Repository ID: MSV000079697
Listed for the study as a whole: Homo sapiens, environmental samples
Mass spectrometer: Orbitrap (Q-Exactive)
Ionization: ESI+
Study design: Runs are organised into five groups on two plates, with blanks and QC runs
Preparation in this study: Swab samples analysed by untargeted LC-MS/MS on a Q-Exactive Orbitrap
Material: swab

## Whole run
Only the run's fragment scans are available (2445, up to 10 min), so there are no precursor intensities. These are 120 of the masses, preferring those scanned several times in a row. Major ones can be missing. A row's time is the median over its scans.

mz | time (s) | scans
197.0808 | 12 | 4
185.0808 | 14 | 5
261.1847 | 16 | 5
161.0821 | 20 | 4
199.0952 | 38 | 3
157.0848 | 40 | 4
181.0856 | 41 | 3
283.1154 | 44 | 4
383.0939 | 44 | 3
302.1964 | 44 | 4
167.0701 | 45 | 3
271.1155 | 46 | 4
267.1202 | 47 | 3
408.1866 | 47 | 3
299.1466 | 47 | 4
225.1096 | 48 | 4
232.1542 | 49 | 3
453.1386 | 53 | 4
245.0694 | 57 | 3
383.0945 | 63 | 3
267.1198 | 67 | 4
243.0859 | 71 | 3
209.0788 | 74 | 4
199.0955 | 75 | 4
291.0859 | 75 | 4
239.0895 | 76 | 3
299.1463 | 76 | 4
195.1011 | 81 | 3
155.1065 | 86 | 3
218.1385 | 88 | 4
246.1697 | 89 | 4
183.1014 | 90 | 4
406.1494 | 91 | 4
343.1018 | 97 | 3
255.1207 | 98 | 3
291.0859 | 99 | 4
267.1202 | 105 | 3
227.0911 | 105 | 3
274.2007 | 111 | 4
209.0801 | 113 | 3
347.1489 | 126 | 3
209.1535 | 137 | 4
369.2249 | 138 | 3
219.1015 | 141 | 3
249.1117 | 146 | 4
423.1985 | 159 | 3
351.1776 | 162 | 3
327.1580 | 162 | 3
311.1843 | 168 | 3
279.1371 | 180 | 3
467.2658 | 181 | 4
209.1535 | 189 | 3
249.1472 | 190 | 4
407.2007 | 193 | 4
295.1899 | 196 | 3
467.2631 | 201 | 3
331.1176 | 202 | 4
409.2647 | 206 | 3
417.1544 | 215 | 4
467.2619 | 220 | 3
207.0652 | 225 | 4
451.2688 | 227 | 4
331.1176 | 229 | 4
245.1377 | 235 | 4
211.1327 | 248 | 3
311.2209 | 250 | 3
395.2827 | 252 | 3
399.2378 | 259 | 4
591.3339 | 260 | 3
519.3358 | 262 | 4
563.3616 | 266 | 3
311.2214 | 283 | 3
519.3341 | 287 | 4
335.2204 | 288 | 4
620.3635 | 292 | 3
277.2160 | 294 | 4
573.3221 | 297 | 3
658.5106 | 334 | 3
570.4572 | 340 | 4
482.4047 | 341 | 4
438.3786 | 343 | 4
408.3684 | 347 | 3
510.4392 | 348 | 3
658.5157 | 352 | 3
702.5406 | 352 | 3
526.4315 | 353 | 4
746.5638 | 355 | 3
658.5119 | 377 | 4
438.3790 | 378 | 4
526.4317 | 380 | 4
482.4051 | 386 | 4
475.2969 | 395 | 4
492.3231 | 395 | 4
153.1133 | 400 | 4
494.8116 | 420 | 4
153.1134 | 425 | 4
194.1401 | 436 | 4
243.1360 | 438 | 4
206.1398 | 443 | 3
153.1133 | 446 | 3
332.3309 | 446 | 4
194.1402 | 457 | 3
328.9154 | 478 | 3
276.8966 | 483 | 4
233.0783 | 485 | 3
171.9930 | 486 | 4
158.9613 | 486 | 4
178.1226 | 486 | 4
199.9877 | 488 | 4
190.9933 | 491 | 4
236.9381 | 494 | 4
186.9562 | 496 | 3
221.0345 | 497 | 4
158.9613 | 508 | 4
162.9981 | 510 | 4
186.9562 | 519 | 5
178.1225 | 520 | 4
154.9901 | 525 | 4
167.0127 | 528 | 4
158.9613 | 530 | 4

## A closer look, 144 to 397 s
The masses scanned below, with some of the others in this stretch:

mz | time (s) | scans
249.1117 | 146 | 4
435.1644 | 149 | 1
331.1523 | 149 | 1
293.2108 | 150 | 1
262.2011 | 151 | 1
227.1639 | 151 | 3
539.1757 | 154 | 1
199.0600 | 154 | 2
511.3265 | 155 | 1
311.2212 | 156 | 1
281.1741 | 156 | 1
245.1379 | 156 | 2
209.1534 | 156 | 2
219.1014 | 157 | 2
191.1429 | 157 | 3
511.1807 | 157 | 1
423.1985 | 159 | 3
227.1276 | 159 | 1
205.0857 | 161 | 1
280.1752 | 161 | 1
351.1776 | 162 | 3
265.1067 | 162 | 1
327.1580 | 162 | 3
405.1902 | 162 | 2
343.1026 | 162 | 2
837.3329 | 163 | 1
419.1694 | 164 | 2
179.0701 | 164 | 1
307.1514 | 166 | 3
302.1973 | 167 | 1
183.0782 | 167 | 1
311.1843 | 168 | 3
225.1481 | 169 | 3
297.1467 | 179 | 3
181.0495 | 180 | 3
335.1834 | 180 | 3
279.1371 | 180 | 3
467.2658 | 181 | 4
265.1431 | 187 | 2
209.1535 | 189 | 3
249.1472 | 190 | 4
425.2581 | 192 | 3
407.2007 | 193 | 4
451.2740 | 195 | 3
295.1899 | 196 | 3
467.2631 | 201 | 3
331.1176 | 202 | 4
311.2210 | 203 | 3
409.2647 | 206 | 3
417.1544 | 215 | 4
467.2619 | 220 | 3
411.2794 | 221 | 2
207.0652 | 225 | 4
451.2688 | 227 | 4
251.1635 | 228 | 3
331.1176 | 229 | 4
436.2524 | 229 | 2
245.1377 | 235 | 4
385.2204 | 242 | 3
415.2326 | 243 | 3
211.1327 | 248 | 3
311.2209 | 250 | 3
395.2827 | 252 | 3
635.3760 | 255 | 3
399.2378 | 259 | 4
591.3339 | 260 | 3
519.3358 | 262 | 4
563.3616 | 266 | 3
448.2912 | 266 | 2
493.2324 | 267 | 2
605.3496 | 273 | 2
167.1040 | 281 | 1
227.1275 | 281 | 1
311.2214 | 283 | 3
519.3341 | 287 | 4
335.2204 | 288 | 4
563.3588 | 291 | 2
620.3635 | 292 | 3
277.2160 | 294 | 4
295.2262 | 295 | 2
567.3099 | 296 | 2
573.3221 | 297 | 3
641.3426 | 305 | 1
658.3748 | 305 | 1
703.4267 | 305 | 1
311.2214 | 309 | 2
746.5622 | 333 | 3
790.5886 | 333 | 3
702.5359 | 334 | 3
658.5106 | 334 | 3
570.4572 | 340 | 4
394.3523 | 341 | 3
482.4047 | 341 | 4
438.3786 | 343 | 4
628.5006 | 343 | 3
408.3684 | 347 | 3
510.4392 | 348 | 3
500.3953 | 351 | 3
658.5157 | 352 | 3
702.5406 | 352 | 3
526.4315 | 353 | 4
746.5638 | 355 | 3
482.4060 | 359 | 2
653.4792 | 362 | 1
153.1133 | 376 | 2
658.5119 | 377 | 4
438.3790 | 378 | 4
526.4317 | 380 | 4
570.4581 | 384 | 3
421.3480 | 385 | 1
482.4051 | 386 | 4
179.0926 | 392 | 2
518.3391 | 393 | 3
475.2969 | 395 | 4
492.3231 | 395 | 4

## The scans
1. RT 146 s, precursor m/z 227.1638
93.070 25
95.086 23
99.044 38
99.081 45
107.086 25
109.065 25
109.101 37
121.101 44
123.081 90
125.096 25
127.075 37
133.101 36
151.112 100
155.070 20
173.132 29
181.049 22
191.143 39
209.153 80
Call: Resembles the [M+H]+ spectrum of 7-methylidene-10-oxo-4-propan-2-ylundec-5-enoic acid (C=C(C=CC(CCC(=O)O)C(C)C)CCC(C)=O, m/z 253.1798); the precursor differs by -C2H2. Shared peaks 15, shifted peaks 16. Formula C13H22O3, [M+H]+. Treat the relationship as a lead only.
Peak formulas, by exact mass:
  93.070: C7H9+
  95.086: C7H11+
  99.044: C5H7O2+
  107.086: C8H11+
  109.065: C7H9O+
  109.101: C8H13+
  127.075: C7H11O2+
  151.112: C10H15O+ (loss of C3H8O2)
  173.132: C13H17+ (loss of 3 H2O)
  191.143: C13H19O+ (loss of 2 H2O)
  209.153: C13H21O2+ (loss of H2O)

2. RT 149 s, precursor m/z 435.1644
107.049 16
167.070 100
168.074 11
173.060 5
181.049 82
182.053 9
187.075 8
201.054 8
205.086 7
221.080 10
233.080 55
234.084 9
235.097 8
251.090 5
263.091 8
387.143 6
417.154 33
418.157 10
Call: C22H27O9+; most likely C22H26O9 as [M+H]+. No structure assigned. Estimated probability 0.99. Likely class: Furanoid lignans.
Peak formulas, by exact mass:
  107.049: C7H7O+
  167.070: C9H11O3+
  173.060: C11H9O2+
  181.049: C9H9O4+
  187.075: C12H11O2+
  201.054: C12H9O3+
  205.086: C12H13O3+
  221.080: C12H13O4+
  233.080: C13H13O4+
  235.097: C13H15O4+
  251.090: C13H15O5+
  263.091: C14H15O5+
  387.143: C21H23O7+ (loss of CH4O2)
  417.154: C22H25O8+ (loss of H2O)
Ranked candidates for C22H26O9 [M+H]+:
  Ciwujiatone, COc1cc(C(=O)C2COC(c3cc(OC)c(O)c(OC)c3)C2CO)cc(OC)c1O: 0.45
  COc1cc(C2OCC3C2COC3(O)c2cc(OC)c(O)c(OC)c2)cc(OC)c1O (in silico): 0.03
  none of these: 0.52

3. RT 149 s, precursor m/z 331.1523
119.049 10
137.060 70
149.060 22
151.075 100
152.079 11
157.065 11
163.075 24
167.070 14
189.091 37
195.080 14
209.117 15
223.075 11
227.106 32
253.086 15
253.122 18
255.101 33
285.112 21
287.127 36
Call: C19H23O5+; most likely C19H22O5 as [M+H]+. No structure assigned. Estimated probability 0.97.
Peak formulas, by exact mass:
  119.049: C8H7O+
  137.060: C8H9O2+
  149.060: C9H9O2+
  151.075: C9H11O2+
  157.065: C11H9O+
  163.075: C10H11O2+
  167.070: C9H11O3+
  189.091: C12H13O2+
  195.080: C14H11O+
  209.117: C12H17O3+
  227.106: C15H15O2+
  253.086: C16H13O3+
  253.122: C17H17O2+ (loss of C2H6O3)
  255.101: C16H15O3+ (loss of C3H8O2)
  285.112: C17H17O4+ (loss of C2H6O)
  287.127: C17H19O4+ (loss of C2H4O)

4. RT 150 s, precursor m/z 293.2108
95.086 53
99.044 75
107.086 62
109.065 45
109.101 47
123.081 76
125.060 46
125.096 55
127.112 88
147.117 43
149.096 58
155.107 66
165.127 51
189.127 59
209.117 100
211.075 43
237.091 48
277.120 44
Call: The ion is C18H29O3+. Estimated probability 1.00.
Peak formulas, by exact mass:
  95.086: C7H11+
  99.044: C5H7O2+
  107.086: C8H11+
  109.065: C7H9O+
  109.101: C8H13+
  125.060: C7H9O2+
  127.112: C8H15O+
  147.117: C11H15+
  155.107: C9H15O2+
  165.127: C11H17O+
  189.127: C13H17O+
  209.117: C12H17O3+ (loss of C6H12)

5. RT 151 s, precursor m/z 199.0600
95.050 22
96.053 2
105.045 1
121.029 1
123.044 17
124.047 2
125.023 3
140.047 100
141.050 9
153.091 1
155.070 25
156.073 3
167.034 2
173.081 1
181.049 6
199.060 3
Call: Putatively Syringic acid (C9H10O5, [M+H]+): COc1cc(C(=O)O)cc(OC)c1O. Class: Benzenoids / Benzene and substituted derivatives.
Peak formulas, by exact mass:
  95.050: C6H7O+
  121.029: C7H5O2+ (loss of C2H6O3)
  123.044: C7H7O2+ (loss of C2H4O3)
  125.023: C6H5O3+ (loss of C3H6O2)
  140.047: C7H8O3+•
  155.070: C8H11O3+ (loss of CO2)
  167.034: C8H7O4+ (loss of CH4O)
  181.049: C9H9O4+ (loss of H2O)
  199.060: C9H11O5+ precursor

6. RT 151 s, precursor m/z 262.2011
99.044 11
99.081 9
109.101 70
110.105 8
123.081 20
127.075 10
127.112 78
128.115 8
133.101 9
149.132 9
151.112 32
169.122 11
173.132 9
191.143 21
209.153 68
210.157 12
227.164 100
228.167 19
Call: C13H28NO4+; most likely C13H24O4 as [M+NH4]+. No structure assigned. Estimated probability 0.99.
Peak formulas, by exact mass:
  99.044: C5H7O2+
  99.081: C6H11O+
  109.101: C8H13+
  127.075: C7H11O2+
  127.112: C8H15O+
  149.132: C11H17+
  151.112: C10H15O+
  169.122: C10H17O2+
  173.132: C13H17+
  191.143: C13H19O+
  209.153: C13H21O2+ (loss of 2 H2O + NH3)
  227.164: C13H23O3+ (loss of H2O + NH3)
Ranked candidates for C13H24O4 [M+NH4]+:
  CC(=O)CCC(O)C1(C)CCC(C(C)(C)O)O1: 0.11
  none of these: 0.89

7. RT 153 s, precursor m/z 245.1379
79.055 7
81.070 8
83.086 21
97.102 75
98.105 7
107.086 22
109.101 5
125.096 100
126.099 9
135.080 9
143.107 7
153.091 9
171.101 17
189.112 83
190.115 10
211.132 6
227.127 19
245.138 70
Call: Level 3: related to the [M+H]+ ion of Azelaic acid, O=C(O)CCCCCCCC(=O)O, with +C3H4O (+56.0262 Da). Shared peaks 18, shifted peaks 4. Ion C12H21O5+, neutral C12H20O5. Treat the relationship as a lead only.
Peak formulas, by exact mass:
  79.055: C6H7+
  81.070: C6H9+
  83.086: C6H11+
  97.102: C7H13+
  107.086: C8H11+
  109.101: C8H13+
  143.107: C8H15O2+
  171.101: C9H15O3+ (loss of C3H6O2)
  189.112: C9H17O4+ (loss of C3H4O)
  227.127: C12H19O4+ (loss of H2O)
  245.138: C12H21O5+ precursor

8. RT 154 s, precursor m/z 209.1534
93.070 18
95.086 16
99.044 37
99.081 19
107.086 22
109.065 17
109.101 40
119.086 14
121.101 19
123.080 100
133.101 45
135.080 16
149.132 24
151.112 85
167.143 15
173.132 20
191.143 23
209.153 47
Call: The ion is C13H21O2+. Estimated probability 1.00.
Peak formulas, by exact mass:
  93.070: C7H9+
  95.086: C7H11+
  99.044: C5H7O2+
  99.081: C6H11O+
  107.086: C8H11+
  109.065: C7H9O+
  109.101: C8H13+
  119.086: C9H11+ (loss of C4H10O2)
  149.132: C11H17+ (loss of C2H4O2)
  151.112: C10H15O+ (loss of C3H6O)
  167.143: C11H19O+ (loss of C2H2O)
  173.132: C13H17+ (loss of 2 H2O)
  191.143: C13H19O+ (loss of H2O)
  209.153: C13H21O2+ precursor

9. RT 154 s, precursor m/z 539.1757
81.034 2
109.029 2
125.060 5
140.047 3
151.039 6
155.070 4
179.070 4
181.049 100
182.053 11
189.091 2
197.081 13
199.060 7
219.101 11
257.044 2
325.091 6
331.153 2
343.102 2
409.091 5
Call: C25H31O13+; most likely C25H30O13 as [M+H]+. No structure assigned. Estimated probability 0.99. Likely class: Tannins.
Peak formulas, by exact mass:
  125.060: C7H9O2+
  151.039: C8H7O3+
  155.070: C8H11O3+
  181.049: C9H9O4+
  197.081: C10H13O4+
  199.060: C9H11O5+
  219.101: C13H15O3+
  325.091: C15H17O8+
  409.091: C22H17O8+
Ranked candidates for C25H30O13 [M+H]+:
  COc1cc(C(=O)CCO)ccc1OC1OC(COC(=O)c2cc(OC)c(O)c(OC)c2)C(O)C(O)C1O (in silico): 0.09
  COc1cc(C(=O)CCOC2OC(COC(=O)c3cc(OC)c(O)c(OC)c3)C(O)C(O)C2O)ccc1O (in silico): 0.03
  none of these: 0.88

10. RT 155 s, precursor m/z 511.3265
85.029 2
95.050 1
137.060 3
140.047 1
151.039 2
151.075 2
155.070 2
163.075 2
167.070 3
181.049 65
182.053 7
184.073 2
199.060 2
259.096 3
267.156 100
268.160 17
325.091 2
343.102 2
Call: Elutes with scan 6, and the two masses fit one molecule, C13H24O4, as [M+NH4]+ there and [2M+Na]+ here. The ion is then C26H48NaO8+.
Peak formulas, by exact mass:
  181.049: C9H9O4+
  267.156: C13H24NaO4+

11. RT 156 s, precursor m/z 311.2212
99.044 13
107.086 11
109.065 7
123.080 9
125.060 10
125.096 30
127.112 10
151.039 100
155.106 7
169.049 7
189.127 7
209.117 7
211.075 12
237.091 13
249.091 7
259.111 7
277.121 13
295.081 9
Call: The ion is C18H31O4+. Estimated probability 0.99.
Peak formulas, by exact mass:
  99.044: C5H7O2+
  107.086: C8H11+
  109.065: C7H9O+
  125.060: C7H9O2+
  127.112: C8H15O+
  151.039: C8H7O3+
  155.106: C9H15O2+
  169.049: C8H9O4+
  209.117: C12H17O3+

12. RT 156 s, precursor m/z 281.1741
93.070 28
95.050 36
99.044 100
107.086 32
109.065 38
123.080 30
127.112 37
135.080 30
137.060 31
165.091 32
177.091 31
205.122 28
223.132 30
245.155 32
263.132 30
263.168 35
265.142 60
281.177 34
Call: The ion is C16H25O4+. Estimated probability 0.99.
Peak formulas, by exact mass:
  93.070: C7H9+
  95.050: C6H7O+
  99.044: C5H7O2+
  107.086: C8H11+
  109.065: C7H9O+
  127.112: C8H15O+
  137.060: C8H9O2+
  165.091: C10H13O2+
  177.091: C11H13O2+
  205.122: C13H17O2+ (loss of C3H8O2)
  223.132: C13H19O3+ (loss of C3H6O)
  245.155: C16H21O2+ (loss of 2 H2O)
  265.142: C15H21O4+ (loss of CH4)
  281.177: C16H25O4+ precursor

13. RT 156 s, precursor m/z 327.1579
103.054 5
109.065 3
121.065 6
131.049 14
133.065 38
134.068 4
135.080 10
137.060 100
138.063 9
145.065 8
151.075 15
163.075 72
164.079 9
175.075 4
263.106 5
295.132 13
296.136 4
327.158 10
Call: The ion is C20H23O4+. Estimated probability 1.00.
Peak formulas, by exact mass:
  103.054: C8H7+
  121.065: C8H9O+
  131.049: C9H7O+
  133.065: C9H9O+
  137.060: C8H9O2+
  145.065: C10H9O+
  151.075: C9H11O2+
  163.075: C10H11O2+
  263.106: C18H15O2+
  295.132: C19H19O3+ (loss of CH4O)
  327.158: C20H23O4+ precursor

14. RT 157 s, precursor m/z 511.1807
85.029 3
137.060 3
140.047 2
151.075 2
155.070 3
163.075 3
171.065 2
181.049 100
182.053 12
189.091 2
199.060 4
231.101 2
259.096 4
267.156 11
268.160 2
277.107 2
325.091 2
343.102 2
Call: The ion is C24H31O12+. Estimated probability 0.96. Likely class: Tannins.
Peak formulas, by exact mass:
  181.049: C9H9O4+

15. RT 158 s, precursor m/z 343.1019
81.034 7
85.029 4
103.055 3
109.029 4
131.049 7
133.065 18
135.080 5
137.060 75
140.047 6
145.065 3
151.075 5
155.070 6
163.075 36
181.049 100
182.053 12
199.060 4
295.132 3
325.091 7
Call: The ion is C15H19O9+. Estimated probability 0.97.
Peak formulas, by exact mass:
  81.034: C5H5O+
  109.029: C6H5O2+
  131.049: C9H7O+
  133.065: C9H9O+
  137.060: C8H9O2+
  151.075: C9H11O2+
  155.070: C8H11O3+
  163.075: C10H11O2+
  181.049: C9H9O4+
  325.091: C15H17O8+ (loss of H2O)

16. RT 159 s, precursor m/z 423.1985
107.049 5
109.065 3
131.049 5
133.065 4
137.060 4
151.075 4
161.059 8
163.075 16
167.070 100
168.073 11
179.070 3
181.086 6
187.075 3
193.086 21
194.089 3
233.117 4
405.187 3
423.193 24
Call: [M+H]+ of C22H30O8; best candidate, uncertain: 5,5'-Dimethoxysecoisolariciresinol, COc1cc(CC(CO)C(CO)Cc2cc(OC)c(O)c(OC)c2)cc(OC)c1O. Estimated probability 0.55. Likely class: Dibenzylbutane lignans.
Peak formulas, by exact mass:
  107.049: C7H7O+
  131.049: C9H7O+
  133.065: C9H9O+
  151.075: C9H11O2+
  161.059: C10H9O2+
  163.075: C10H11O2+
  167.070: C9H11O3+
  181.086: C10H13O3+
  193.086: C11H13O3+
Ranked candidates for C22H30O8 [M+H]+:
  5,5'-Dimethoxysecoisolariciresinol, COc1cc(CC(CO)C(CO)Cc2cc(OC)c(O)c(OC)c2)cc(OC)c1O: 0.55
  COc1cc(CC(O)C(O)CC(O)CCc2cc(OC)c(O)c(OC)c2)ccc1O: 0.04
  none of these: 0.41

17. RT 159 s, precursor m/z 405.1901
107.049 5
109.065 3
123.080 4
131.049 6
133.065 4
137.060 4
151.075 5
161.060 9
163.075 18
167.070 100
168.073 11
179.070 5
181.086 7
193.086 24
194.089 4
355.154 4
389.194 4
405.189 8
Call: Elutes with scan 16, and the two masses fit one molecule, C22H30O8, as [M+H]+ there and [M+H-H2O]+ here. So this ion is probably C22H29O7+.
Peak formulas, by exact mass:
  107.049: C7H7O+
  131.049: C9H7O+
  133.065: C9H9O+
  137.060: C8H9O2+
  151.075: C9H11O2+
  161.060: C10H9O2+
  163.075: C10H11O2+
  167.070: C9H11O3+
  179.070: C10H11O3+
  181.086: C10H13O3+
  193.086: C11H13O3+
  355.154: C21H23O5+
  405.189: C22H29O7+ precursor

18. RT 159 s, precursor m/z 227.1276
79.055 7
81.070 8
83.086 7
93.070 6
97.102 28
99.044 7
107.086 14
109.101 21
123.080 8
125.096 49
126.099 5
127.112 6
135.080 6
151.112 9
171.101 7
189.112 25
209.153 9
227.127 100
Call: The ion is C12H19O4+. May be an in-source fragment. Estimated probability 1.00.
Peak formulas, by exact mass:
  79.055: C6H7+
  81.070: C6H9+
  83.086: C6H11+
  93.070: C7H9+
  97.102: C7H13+
  99.044: C5H7O2+
  107.086: C8H11+
  109.101: C8H13+
  127.112: C8H15O+
  151.112: C10H15O+ (loss of C2H4O3)
  171.101: C9H15O3+ (loss of C3H4O)
  189.112: C9H17O4+ (loss of C3H2)
  227.127: C12H19O4+ precursor

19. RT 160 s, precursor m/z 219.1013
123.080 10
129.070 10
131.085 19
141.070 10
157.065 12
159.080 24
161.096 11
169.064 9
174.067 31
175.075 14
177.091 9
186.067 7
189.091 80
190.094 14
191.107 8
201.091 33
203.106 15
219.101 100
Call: The ion is C13H15O3+. Estimated probability 1.00.
Peak formulas, by exact mass:
  129.070: C10H9+ (loss of C3H6O3)
  131.085: C10H11+ (loss of C3H4O3)
  141.070: C11H9+ (loss of C2H6O3)
  157.065: C11H9O+ (loss of C2H6O2)
  159.080: C11H11O+ (loss of C2H4O2)
  161.096: C11H13O+ (loss of C2H2O2)
  169.064: C12H9O+
  174.067: C11H10O2+•
  175.075: C11H11O2+ (loss of C2H4O)
  177.091: C11H13O2+ (loss of C2H2O)
  189.091: C12H13O2+ (loss of CH2O)
  191.107: C12H15O2+ (loss of CO)
  201.091: C13H13O2+ (loss of H2O)
  219.101: C13H15O3+ precursor

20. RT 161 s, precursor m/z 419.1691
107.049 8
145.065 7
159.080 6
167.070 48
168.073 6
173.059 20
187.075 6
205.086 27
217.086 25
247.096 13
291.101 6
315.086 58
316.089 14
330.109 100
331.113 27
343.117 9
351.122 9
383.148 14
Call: [M+H]+ of C22H26O8; probably syringaresinol, COc1cc(C2OCC3C(c4cc(OC)c(O)c(OC)c4)OCC23)cc(OC)c1O or a near isomer. Estimated probability 0.80.
Peak formulas, by exact mass:
  107.049: C7H7O+
  145.065: C10H9O+
  159.080: C11H11O+
  167.070: C9H11O3+
  173.059: C11H9O2+
  187.075: C12H11O2+
  205.086: C12H13O3+
  217.086: C13H13O3+
  247.096: C14H15O4+
  291.101: C19H15O3+
  315.086: C17H15O6+
  330.109: C18H18O6+•
  343.117: C19H19O6+ (loss of C3H8O2)
  351.122: C21H19O5+
  383.148: C22H23O6+ (loss of 2 H2O)
Ranked candidates for C22H26O8 [M+H]+:
  syringaresinol, COc1cc(C2OCC3C(c4cc(OC)c(O)c(OC)c4)OCC23)cc(OC)c1O: 0.44
  none of these: 0.56

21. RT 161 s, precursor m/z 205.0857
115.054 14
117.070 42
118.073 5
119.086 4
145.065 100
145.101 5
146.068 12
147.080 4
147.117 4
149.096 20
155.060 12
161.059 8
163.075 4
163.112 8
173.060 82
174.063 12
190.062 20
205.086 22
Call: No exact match. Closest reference: Sinapyl alcohol, COc1cc(C=CCO)cc(OC)c1O ([M+H-H2O]+ 193.0859), shifted by +12.0000 (+C). (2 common, 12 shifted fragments) Ion formula C12H13O3+. The scaffold is a hypothesis.
Peak formulas, by exact mass:
  115.054: C9H7+ (loss of C3H6O3)
  117.070: C9H9+ (loss of C3H4O3)
  119.086: C9H11+ (loss of C3H2O3)
  145.065: C10H9O+ (loss of C2H4O2)
  147.080: C10H11O+ (loss of C2H2O2)
  161.059: C10H9O2+ (loss of C2H4O)
  173.060: C11H9O2+ (loss of CH4O)
  190.062: C11H10O3+•
  205.086: C12H13O3+ precursor

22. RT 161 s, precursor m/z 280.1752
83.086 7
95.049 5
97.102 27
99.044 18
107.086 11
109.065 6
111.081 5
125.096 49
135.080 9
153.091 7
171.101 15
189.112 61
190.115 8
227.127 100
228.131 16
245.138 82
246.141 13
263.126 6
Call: C12H26NO6+; most likely C12H22O6 as [M+NH4]+. No structure assigned. Estimated probability 0.98.
Peak formulas, by exact mass:
  83.086: C6H11+
  95.049: C6H7O+
  97.102: C7H13+
  99.044: C5H7O2+
  107.086: C8H11+
  109.065: C7H9O+
  111.081: C7H11O+
  171.101: C9H15O3+
  189.112: C9H17O4+ (loss of C3H9NO2)
  227.127: C12H19O4+ (loss of 2 H2O + NH3)
  245.138: C12H21O5+ (loss of H2O + NH3)

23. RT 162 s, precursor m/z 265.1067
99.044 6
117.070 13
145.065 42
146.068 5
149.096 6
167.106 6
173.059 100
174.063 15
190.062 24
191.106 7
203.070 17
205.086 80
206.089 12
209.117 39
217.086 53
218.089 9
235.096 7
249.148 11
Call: The ion is C14H17O5+. Estimated probability 1.00.
Peak formulas, by exact mass:
  99.044: C5H7O2+
  117.070: C9H9+
  145.065: C10H9O+
  167.106: C10H15O2+ (loss of C4H2O3)
  173.059: C11H9O2+ (loss of C3H8O3)
  190.062: C11H10O3+•
  191.106: C12H15O2+ (loss of C2H2O3)
  203.070: C12H11O3+ (loss of C2H6O2)
  205.086: C12H13O3+ (loss of C2H4O2)
  209.117: C12H17O3+ (loss of C2O2)
  217.086: C13H13O3+ (loss of CH4O2)
  235.096: C13H15O4+ (loss of CH2O)

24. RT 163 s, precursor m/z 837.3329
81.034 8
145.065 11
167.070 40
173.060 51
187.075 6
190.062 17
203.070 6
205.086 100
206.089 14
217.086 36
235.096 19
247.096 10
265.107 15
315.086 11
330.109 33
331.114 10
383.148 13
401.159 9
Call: Elutes with scan 20, and the two masses fit one molecule, C22H26O8, as [M+H]+ there and [2M+H]+ here. The ion is then C44H53O16+.
Peak formulas, by exact mass:
  81.034: C5H5O+
  145.065: C10H9O+
  167.070: C9H11O3+
  173.060: C11H9O2+
  187.075: C12H11O2+
  190.062: C11H10O3+•
  203.070: C12H11O3+
  205.086: C12H13O3+
  217.086: C13H13O3+
  235.096: C13H15O4+
  247.096: C14H15O4+
  265.107: C14H17O5+
  315.086: C17H15O6+
  330.109: C18H18O6+•
  383.148: C22H23O6+
  401.159: C22H25O7+

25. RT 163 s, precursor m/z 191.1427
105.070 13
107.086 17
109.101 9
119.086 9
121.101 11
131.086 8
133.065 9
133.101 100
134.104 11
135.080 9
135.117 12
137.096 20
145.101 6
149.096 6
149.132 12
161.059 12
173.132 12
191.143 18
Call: The ion is C13H19O+. Estimated probability 1.00.
Peak formulas, by exact mass:
  105.070: C8H9+ (loss of C5H10O)
  107.086: C8H11+ (loss of C5H8O)
  109.101: C8H13+ (loss of C5H6O)
  119.086: C9H11+ (loss of C4H8O)
  131.086: C10H11+ (loss of C3H8O)
  133.065: C9H9O+ (loss of C4H10)
  135.117: C10H15+ (loss of C3H4O)
  137.096: C9H13O+ (loss of C4H6)
  145.101: C11H13+ (loss of C2H6O)
  149.132: C11H17+ (loss of C2H2O)
  173.132: C13H17+ (loss of H2O)
  191.143: C13H19O+ precursor

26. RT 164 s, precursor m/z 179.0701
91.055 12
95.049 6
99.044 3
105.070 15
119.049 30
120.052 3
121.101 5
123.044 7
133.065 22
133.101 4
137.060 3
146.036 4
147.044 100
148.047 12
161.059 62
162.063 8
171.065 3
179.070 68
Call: Coniferyl aldehyde, C10H10O3, [M+H]+, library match (level 2). SMILES COc1cc(C=CC=O)ccc1O. Belongs to Benzenoids / Phenols.
Peak formulas, by exact mass:
  91.055: C7H7+ benzyl/tropylium
  95.049: C6H7O+ (loss of C4H4O2)
  105.070: C8H9+ (loss of C2H2O3)
  119.049: C8H7O+ (loss of C2H4O2)
  123.044: C7H7O2+ (loss of C3H4O)
  133.065: C9H9O+ (loss of CH2O2)
  137.060: C8H9O2+ (loss of C2H2O)
  147.044: C9H7O2+ coumaroyl acylium
  161.059: C10H9O2+ (loss of H2O)
  179.070: C10H11O3+ precursor

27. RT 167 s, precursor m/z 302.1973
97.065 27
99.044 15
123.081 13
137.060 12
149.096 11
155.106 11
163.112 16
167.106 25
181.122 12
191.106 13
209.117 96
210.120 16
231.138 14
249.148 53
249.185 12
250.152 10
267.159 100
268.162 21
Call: C15H28NO5+; most likely C15H24O5 as [M+NH4]+. No structure assigned. Estimated probability 0.97.
Peak formulas, by exact mass:
  97.065: C6H9O+
  99.044: C5H7O2+
  137.060: C8H9O2+
  155.106: C9H15O2+
  163.112: C11H15O+
  167.106: C10H15O2+
  181.122: C11H17O2+
  191.106: C12H15O2+
  209.117: C12H17O3+
  231.138: C15H19O2+
  249.148: C15H21O3+ (loss of 2 H2O + NH3)
  267.159: C15H23O4+ (loss of H2O + NH3)

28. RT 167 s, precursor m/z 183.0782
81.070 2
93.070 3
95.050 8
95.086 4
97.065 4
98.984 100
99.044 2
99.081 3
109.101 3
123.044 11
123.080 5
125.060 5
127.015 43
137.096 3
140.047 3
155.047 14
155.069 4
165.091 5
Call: [M+H]+ of C6H15O4P: Triethyl phosphate, CCOP(=O)(OCC)OCC. Estimated probability 0.94. Likely class: Organic phosphoric acids and derivatives.
Peak formulas, by exact mass:
  95.050: C6H7O+
  97.065: C6H9O+
  98.984: H4O4P+ (loss of C6H12)
  127.015: C2H8O4P+ (loss of C4H8)
  155.047: C4H12O4P+ (loss of C2H4)
Ranked candidates for C6H15O4P [M+H]+:
  Triethyl phosphate, CCOP(=O)(OCC)OCC: 0.94
  none of these: 0.06

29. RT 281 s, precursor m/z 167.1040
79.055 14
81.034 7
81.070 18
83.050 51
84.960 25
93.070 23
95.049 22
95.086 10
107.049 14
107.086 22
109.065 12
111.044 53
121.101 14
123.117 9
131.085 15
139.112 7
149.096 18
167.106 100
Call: The ion is C10H15O2+. Estimated probability 0.92.
Peak formulas, by exact mass:
  79.055: C6H7+ (loss of C4H8O2)
  81.034: C5H5O+ (loss of C5H10O)
  81.070: C6H9+ (loss of C4H6O2)
  83.050: C5H7O+ (loss of C5H8O)
  93.070: C7H9+ (loss of C3H6O2)
  95.049: C6H7O+ (loss of C4H8O)
  95.086: C7H11+ (loss of C3H4O2)
  107.049: C7H7O+ (loss of C3H8O)
  107.086: C8H11+ (loss of C2H4O2)
  109.065: C7H9O+ (loss of C3H6O)
  111.044: C6H7O2+ (loss of C4H8)
  123.117: C9H15+ (loss of CO2)
  131.085: C10H11+ (loss of 2 H2O)
  139.112: C9H15O+ (loss of CO)
  167.106: C10H15O2+ precursor

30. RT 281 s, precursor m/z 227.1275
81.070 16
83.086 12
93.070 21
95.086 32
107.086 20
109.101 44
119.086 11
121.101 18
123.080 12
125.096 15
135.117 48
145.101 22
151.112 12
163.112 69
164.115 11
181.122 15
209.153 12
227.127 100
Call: The ion is C12H19O4+. Estimated probability 1.00.
Peak formulas, by exact mass:
  81.070: C6H9+
  83.086: C6H11+
  93.070: C7H9+
  95.086: C7H11+
  107.086: C8H11+
  109.101: C8H13+
  119.086: C9H11+
  135.117: C10H15+ (loss of C2H4O4)
  145.101: C11H13+
  151.112: C10H15O+ (loss of C2H4O3)
  163.112: C11H15O+ (loss of CH2O2 + H2O)
  181.122: C11H17O2+ (loss of CH2O2)
  227.127: C12H19O4+ precursor

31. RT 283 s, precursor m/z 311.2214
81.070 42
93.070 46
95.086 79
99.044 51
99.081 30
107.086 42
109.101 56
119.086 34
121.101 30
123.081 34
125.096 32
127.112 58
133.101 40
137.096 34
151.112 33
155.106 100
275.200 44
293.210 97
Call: The ion is C18H31O4+. Estimated probability 1.00.
Peak formulas, by exact mass:
  81.070: C6H9+
  93.070: C7H9+
  95.086: C7H11+
  99.044: C5H7O2+
  99.081: C6H11O+
  107.086: C8H11+
  109.101: C8H13+
  119.086: C9H11+
  127.112: C8H15O+
  137.096: C9H13O+
  151.112: C10H15O+
  155.106: C9H15O2+
  275.200: C18H27O2+ (loss of 2 H2O)
  293.210: C18H29O3+ (loss of H2O)

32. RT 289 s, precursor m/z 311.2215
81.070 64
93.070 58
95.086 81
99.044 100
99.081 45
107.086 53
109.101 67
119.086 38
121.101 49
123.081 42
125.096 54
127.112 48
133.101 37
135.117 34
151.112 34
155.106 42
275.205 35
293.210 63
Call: The ion is C18H31O4+. Estimated probability 1.00.
Peak formulas, by exact mass:
  81.070: C6H9+
  93.070: C7H9+
  95.086: C7H11+
  99.044: C5H7O2+
  99.081: C6H11O+
  107.086: C8H11+
  109.101: C8H13+
  119.086: C9H11+
  127.112: C8H15O+
  135.117: C10H15+
  151.112: C10H15O+
  155.106: C9H15O2+
  293.210: C18H29O3+ (loss of H2O)
Ranked candidates for C18H30O4 [M+H]+:
  Sterebin A, CC(=O)C=CC1C(C)(O)C(O)C(O)C2C(C)(C)CCCC21C: 0.10
  none of these: 0.90

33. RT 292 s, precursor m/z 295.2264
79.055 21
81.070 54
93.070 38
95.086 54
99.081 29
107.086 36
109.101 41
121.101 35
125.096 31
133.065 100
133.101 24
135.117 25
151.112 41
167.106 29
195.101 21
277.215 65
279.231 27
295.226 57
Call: The ion is C18H31O3+. Estimated probability 1.00.
Peak formulas, by exact mass:
  79.055: C6H7+
  81.070: C6H9+
  93.070: C7H9+
  95.086: C7H11+
  99.081: C6H11O+
  107.086: C8H11+
  109.101: C8H13+
  133.065: C9H9O+
  135.117: C10H15+
  151.112: C10H15O+
  167.106: C10H15O2+
  195.101: C11H15O3+
  277.215: C18H29O2+ (loss of H2O)
  295.226: C18H31O3+ precursor

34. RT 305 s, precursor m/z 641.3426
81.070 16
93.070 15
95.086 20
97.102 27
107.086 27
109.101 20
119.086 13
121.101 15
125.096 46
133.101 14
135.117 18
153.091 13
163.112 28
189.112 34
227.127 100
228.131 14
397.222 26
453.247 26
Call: Low-mass fragments fit 135.117 C10H15+, 119.086 C9H11+, 109.101 C8H13+, 107.086 C8H11+, 97.102 C7H13+, 95.086 C7H11+, 93.070 C7H9+, 81.070 C6H9+.

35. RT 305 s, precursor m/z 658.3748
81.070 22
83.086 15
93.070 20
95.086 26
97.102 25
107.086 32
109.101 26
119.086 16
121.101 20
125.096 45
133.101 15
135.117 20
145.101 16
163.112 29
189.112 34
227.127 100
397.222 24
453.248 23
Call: Low-mass fragments fit 145.101 C11H13+, 135.117 C10H15+, 119.086 C9H11+, 109.101 C8H13+, 107.086 C8H11+, 97.102 C7H13+, 95.086 C7H11+, 93.070 C7H9+, 83.086 C6H11+, 81.070 C6H9+. Ranked ion formulas (unconfirmed): C40H52NO7+ 0.20.

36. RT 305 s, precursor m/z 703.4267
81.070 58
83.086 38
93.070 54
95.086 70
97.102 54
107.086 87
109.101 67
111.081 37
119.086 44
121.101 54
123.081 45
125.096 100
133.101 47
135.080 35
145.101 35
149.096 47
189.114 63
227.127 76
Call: Ranked ion formulas (unconfirmed): C36H63O13+ 0.51. If right, neutral C36H62O13, [M+H]+. If C36H63O13+: assigned ions: 227.127 C12H19O4+, 145.101 C11H13+, 119.086 C9H11+, 111.081 C7H11O+, 109.101 C8H13+, 107.086 C8H11+, 97.102 C7H13+, 95.086 C7H11+, 93.070 C7H9+, 83.086 C6H11+, 81.070 C6H9+.

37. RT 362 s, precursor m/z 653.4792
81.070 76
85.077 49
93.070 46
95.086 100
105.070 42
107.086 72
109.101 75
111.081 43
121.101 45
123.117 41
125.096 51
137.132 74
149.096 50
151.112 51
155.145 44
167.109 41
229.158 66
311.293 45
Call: Low-mass fragments fit 137.132 C10H17+, 123.117 C9H15+, 109.101 C8H13+, 107.086 C8H11+, 105.070 C8H9+, 95.086 C7H11+, 93.070 C7H9+, 85.077 C4H9N2+, 81.070 C6H9+.

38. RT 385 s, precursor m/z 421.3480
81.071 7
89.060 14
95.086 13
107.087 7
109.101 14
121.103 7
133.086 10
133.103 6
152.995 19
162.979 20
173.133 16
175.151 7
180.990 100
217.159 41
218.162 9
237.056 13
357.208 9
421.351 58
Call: Low-mass fragments fit 173.133 C13H17+, 109.101 C8H13+, 95.086 C7H11+, 89.060 C4H9O2+.

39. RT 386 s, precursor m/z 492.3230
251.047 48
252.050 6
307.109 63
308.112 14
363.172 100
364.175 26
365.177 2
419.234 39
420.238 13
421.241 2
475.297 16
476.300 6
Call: [M+NH4]+ of C28H43O4P; best candidate, uncertain: bis(2,4-ditert-butylphenyl) hydrogen phosphate, CC(C)(C)c1ccc(OP(=O)(O)Oc2ccc(C(C)(C)C)cc2C(C)(C)C)c(C(C)(C)C)c1. Estimated probability 0.64. Likely class: Organic phosphoric acids and derivatives.
Peak formulas, by exact mass:
  251.047: C12H12O4P+
  307.109: C16H20O4P+
  363.172: C20H28O4P+
  419.234: C24H36O4P+ (loss of C4H11N)
  475.297: C28H44O4P+ (loss of NH3)
Ranked candidates for C28H43O4P [M+NH4]+:
  bis(2,4-ditert-butylphenyl) hydrogen phosphate, CC(C)(C)c1ccc(OP(=O)(O)Oc2ccc(C(C)(C)C)cc2C(C)(C)C)c(C(C)(C)C)c1: 0.64
  bis(2,6-ditert-butylphenyl) hydrogen phosphate, CC(C)(C)c1cccc(C(C)(C)C)c1OP(=O)(O)Oc1c(C(C)(C)C)cccc1C(C)(C)C: 0.04
  bis(3,5-ditert-butylphenyl) hydrogen phosphate, CC(C)(C)c1cc(OP(=O)(O)Oc2cc(C(C)(C)C)cc(C(C)(C)C)c2)cc(C(C)(C)C)c1: 0.03
  none of these: 0.29

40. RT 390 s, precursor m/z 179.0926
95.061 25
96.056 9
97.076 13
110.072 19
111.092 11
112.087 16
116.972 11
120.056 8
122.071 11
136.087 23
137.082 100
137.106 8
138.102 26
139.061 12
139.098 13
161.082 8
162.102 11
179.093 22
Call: C8H11N4O+; most likely C8H10N4O as [M+H]+. No structure assigned. Estimated probability 0.83.
Peak formulas, by exact mass:
  95.061: C5H7N2+ (loss of C3H4N2O)
  96.056: C4H6N3+ (loss of C4H5NO)
  97.076: C5H9N2+ (loss of C3H2N2O)
  110.072: C5H8N3+ (loss of C3H3NO)
  111.092: C6H11N2+ (loss of C2N2O)
  112.087: C5H10N3+ (loss of C3HNO)
  120.056: C6H6N3+ (loss of C2H5NO)
  122.071: C6H8N3+ (loss of C2H3NO)
  136.087: C7H10N3+ (loss of HNCO)
  137.082: C6H9N4+ (loss of C2H2O)
  139.061: C5H7N4O+ (loss of C3H4)
  161.082: C8H9N4+ (loss of H2O)
  179.093: C8H11N4O+ precursor

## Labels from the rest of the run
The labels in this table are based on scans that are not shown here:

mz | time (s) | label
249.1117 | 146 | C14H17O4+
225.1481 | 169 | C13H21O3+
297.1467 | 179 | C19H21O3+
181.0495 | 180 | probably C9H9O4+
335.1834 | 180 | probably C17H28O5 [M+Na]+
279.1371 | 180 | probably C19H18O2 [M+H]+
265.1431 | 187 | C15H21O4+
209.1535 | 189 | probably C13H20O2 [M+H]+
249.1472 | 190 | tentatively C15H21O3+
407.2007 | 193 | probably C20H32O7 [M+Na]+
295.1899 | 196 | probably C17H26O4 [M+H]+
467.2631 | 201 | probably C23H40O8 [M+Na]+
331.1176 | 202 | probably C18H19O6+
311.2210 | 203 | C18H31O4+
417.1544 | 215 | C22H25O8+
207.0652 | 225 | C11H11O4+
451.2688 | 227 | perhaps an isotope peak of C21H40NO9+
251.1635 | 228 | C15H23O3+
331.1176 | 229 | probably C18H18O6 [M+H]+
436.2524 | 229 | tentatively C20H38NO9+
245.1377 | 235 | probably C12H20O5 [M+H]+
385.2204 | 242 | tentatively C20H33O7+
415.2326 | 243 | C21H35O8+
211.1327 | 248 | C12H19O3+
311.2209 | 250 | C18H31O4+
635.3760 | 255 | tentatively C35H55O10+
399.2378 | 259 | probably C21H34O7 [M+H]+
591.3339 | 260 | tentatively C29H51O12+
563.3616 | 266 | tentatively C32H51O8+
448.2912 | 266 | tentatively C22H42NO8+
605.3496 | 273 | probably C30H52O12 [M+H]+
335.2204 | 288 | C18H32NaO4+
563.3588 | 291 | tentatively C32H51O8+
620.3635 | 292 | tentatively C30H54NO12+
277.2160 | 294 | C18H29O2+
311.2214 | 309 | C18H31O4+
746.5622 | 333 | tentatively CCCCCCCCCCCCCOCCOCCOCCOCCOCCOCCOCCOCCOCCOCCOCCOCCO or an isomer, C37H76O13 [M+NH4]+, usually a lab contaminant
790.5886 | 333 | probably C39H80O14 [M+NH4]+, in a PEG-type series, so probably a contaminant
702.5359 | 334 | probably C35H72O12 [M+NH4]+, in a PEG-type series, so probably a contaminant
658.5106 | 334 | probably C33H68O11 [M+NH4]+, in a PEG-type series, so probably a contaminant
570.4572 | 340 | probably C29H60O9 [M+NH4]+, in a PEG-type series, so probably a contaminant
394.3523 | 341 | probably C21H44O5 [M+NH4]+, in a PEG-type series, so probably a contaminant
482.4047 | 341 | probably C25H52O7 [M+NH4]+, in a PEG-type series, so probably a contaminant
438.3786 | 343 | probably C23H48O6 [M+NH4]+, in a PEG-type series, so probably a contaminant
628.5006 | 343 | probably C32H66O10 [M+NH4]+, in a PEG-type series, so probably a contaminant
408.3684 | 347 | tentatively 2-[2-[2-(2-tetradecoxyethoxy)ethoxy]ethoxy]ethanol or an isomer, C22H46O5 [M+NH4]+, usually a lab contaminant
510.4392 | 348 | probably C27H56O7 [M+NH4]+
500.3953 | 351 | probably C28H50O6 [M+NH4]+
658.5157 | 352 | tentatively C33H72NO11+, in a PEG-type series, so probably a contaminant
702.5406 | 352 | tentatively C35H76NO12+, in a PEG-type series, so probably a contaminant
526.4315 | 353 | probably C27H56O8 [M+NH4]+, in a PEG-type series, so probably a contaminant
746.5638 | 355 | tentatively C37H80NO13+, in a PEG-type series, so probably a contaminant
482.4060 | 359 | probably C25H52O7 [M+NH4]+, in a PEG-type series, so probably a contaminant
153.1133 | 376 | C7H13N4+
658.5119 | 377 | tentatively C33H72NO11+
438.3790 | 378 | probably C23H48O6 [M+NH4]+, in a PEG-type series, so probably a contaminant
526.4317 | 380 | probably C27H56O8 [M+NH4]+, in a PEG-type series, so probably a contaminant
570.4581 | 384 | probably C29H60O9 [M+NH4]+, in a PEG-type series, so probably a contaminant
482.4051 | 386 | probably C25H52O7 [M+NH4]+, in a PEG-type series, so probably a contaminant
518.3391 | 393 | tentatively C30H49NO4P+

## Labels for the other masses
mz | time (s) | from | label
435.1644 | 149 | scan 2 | probably C22H26O9 [M+H]+
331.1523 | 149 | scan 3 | probably C19H22O5 [M+H]+
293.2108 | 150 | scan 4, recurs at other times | C18H29O3+ (perhaps background, or a peak's tail)
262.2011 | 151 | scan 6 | probably C13H24O4 [M+NH4]+
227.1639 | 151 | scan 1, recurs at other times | probably C13H22O3 [M+H]+ (perhaps background, or a peak's tail)
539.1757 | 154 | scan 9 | probably C25H30O13 [M+H]+
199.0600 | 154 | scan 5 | putatively Syringic acid, C9H10O5 [M+H]+
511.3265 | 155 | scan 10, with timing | probably [2M+Na]+ of the molecule that gives 262.2011 (C13H24O4)
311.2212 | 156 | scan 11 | C18H31O4+
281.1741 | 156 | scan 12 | C16H25O4+
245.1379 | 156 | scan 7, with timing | probably [M+H-H2O]+ of the molecule that gives 280.1752 (C12H22O6)
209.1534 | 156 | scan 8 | C13H21O2+
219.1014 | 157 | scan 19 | C13H15O3+
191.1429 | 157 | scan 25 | C13H19O+
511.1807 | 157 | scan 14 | C24H31O12+
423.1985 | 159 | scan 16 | tentatively 5,5'-Dimethoxysecoisolariciresinol, C22H30O8 [M+H]+
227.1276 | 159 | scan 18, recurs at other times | C12H19O4+ (perhaps background, or a peak's tail)
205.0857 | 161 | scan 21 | C12H13O3+
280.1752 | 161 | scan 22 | probably C12H22O6 [M+NH4]+
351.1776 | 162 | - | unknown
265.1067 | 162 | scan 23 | C14H17O5+
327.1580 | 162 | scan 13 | C20H23O4+
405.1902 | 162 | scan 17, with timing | probably [M+H-H2O]+ of the molecule that gives 423.1985 (tentatively 5,5'-Dimethoxysecoisolariciresinol)
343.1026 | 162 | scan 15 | C15H19O9+
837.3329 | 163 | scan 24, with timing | probably [2M+H]+ of the molecule that gives 419.1694 (likely syringaresinol or an isomer)
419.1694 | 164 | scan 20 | likely syringaresinol or an isomer, C22H26O8 [M+H]+
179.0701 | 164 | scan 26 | putatively Coniferyl aldehyde, C10H10O3 [M+H]+
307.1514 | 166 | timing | probably [M+Na]+ of the molecule that gives 302.1973 (C15H24O5)
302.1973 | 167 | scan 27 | probably C15H24O5 [M+NH4]+
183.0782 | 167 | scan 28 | Triethyl phosphate, C6H15O4P [M+H]+, usually a lab contaminant
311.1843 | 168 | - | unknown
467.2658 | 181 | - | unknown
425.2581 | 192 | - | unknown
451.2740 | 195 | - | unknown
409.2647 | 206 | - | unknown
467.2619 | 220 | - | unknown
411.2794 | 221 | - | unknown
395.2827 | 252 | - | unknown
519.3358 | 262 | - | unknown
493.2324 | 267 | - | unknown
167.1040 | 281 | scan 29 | C10H15O2+
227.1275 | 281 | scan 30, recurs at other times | C12H19O4+ (perhaps background, or a peak's tail)
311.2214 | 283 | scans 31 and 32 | C18H31O4+
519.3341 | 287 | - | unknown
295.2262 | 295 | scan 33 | C18H31O3+
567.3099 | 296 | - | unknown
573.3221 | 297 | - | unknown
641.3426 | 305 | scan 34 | unknown
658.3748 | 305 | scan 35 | unknown
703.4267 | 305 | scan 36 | unknown
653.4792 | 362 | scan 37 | unknown
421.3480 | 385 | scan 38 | unknown
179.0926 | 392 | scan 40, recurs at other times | probably C8H10N4O [M+H]+ (perhaps background, or a peak's tail)
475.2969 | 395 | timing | probably [M+H]+ of the molecule that gives 492.3231 (C28H43O4P), usually a lab contaminant
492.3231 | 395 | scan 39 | tentatively bis(2,4-ditert-butylphenyl) hydrogen phosphate, C28H43O4P [M+NH4]+, usually a lab contaminant

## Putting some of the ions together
- At 151 s, 2 masses probably come from one molecule, C13H24O4: 262.2011 [M+NH4]+ and 511.3265 [2M+Na]+.
- At 159 s, 2 masses probably come from one molecule, tentatively 5,5'-Dimethoxysecoisolariciresinol (C22H30O8): 423.1985 [M+H]+ and 405.1902 [M+H-H2O]+.
- At 161 s, 2 masses probably come from one molecule, C12H22O6: 280.1752 [M+NH4]+ and 245.1379 [M+H-H2O]+.
- At 164 s, 2 masses probably come from one molecule, likely syringaresinol or an isomer (C22H26O8): 419.1694 [M+H]+ and 837.3329 [2M+H]+.
- At 167 s, 2 masses probably come from one molecule, C15H24O5: 302.1973 [M+NH4]+ and 307.1514 [M+Na]+.
- At 395 s, 2 masses probably come from one molecule, tentatively bis(2,4-ditert-butylphenyl) hydrogen phosphate (C28H43O4P), usually a lab contaminant: 492.3231 [M+NH4]+ and 475.2969 [M+H]+.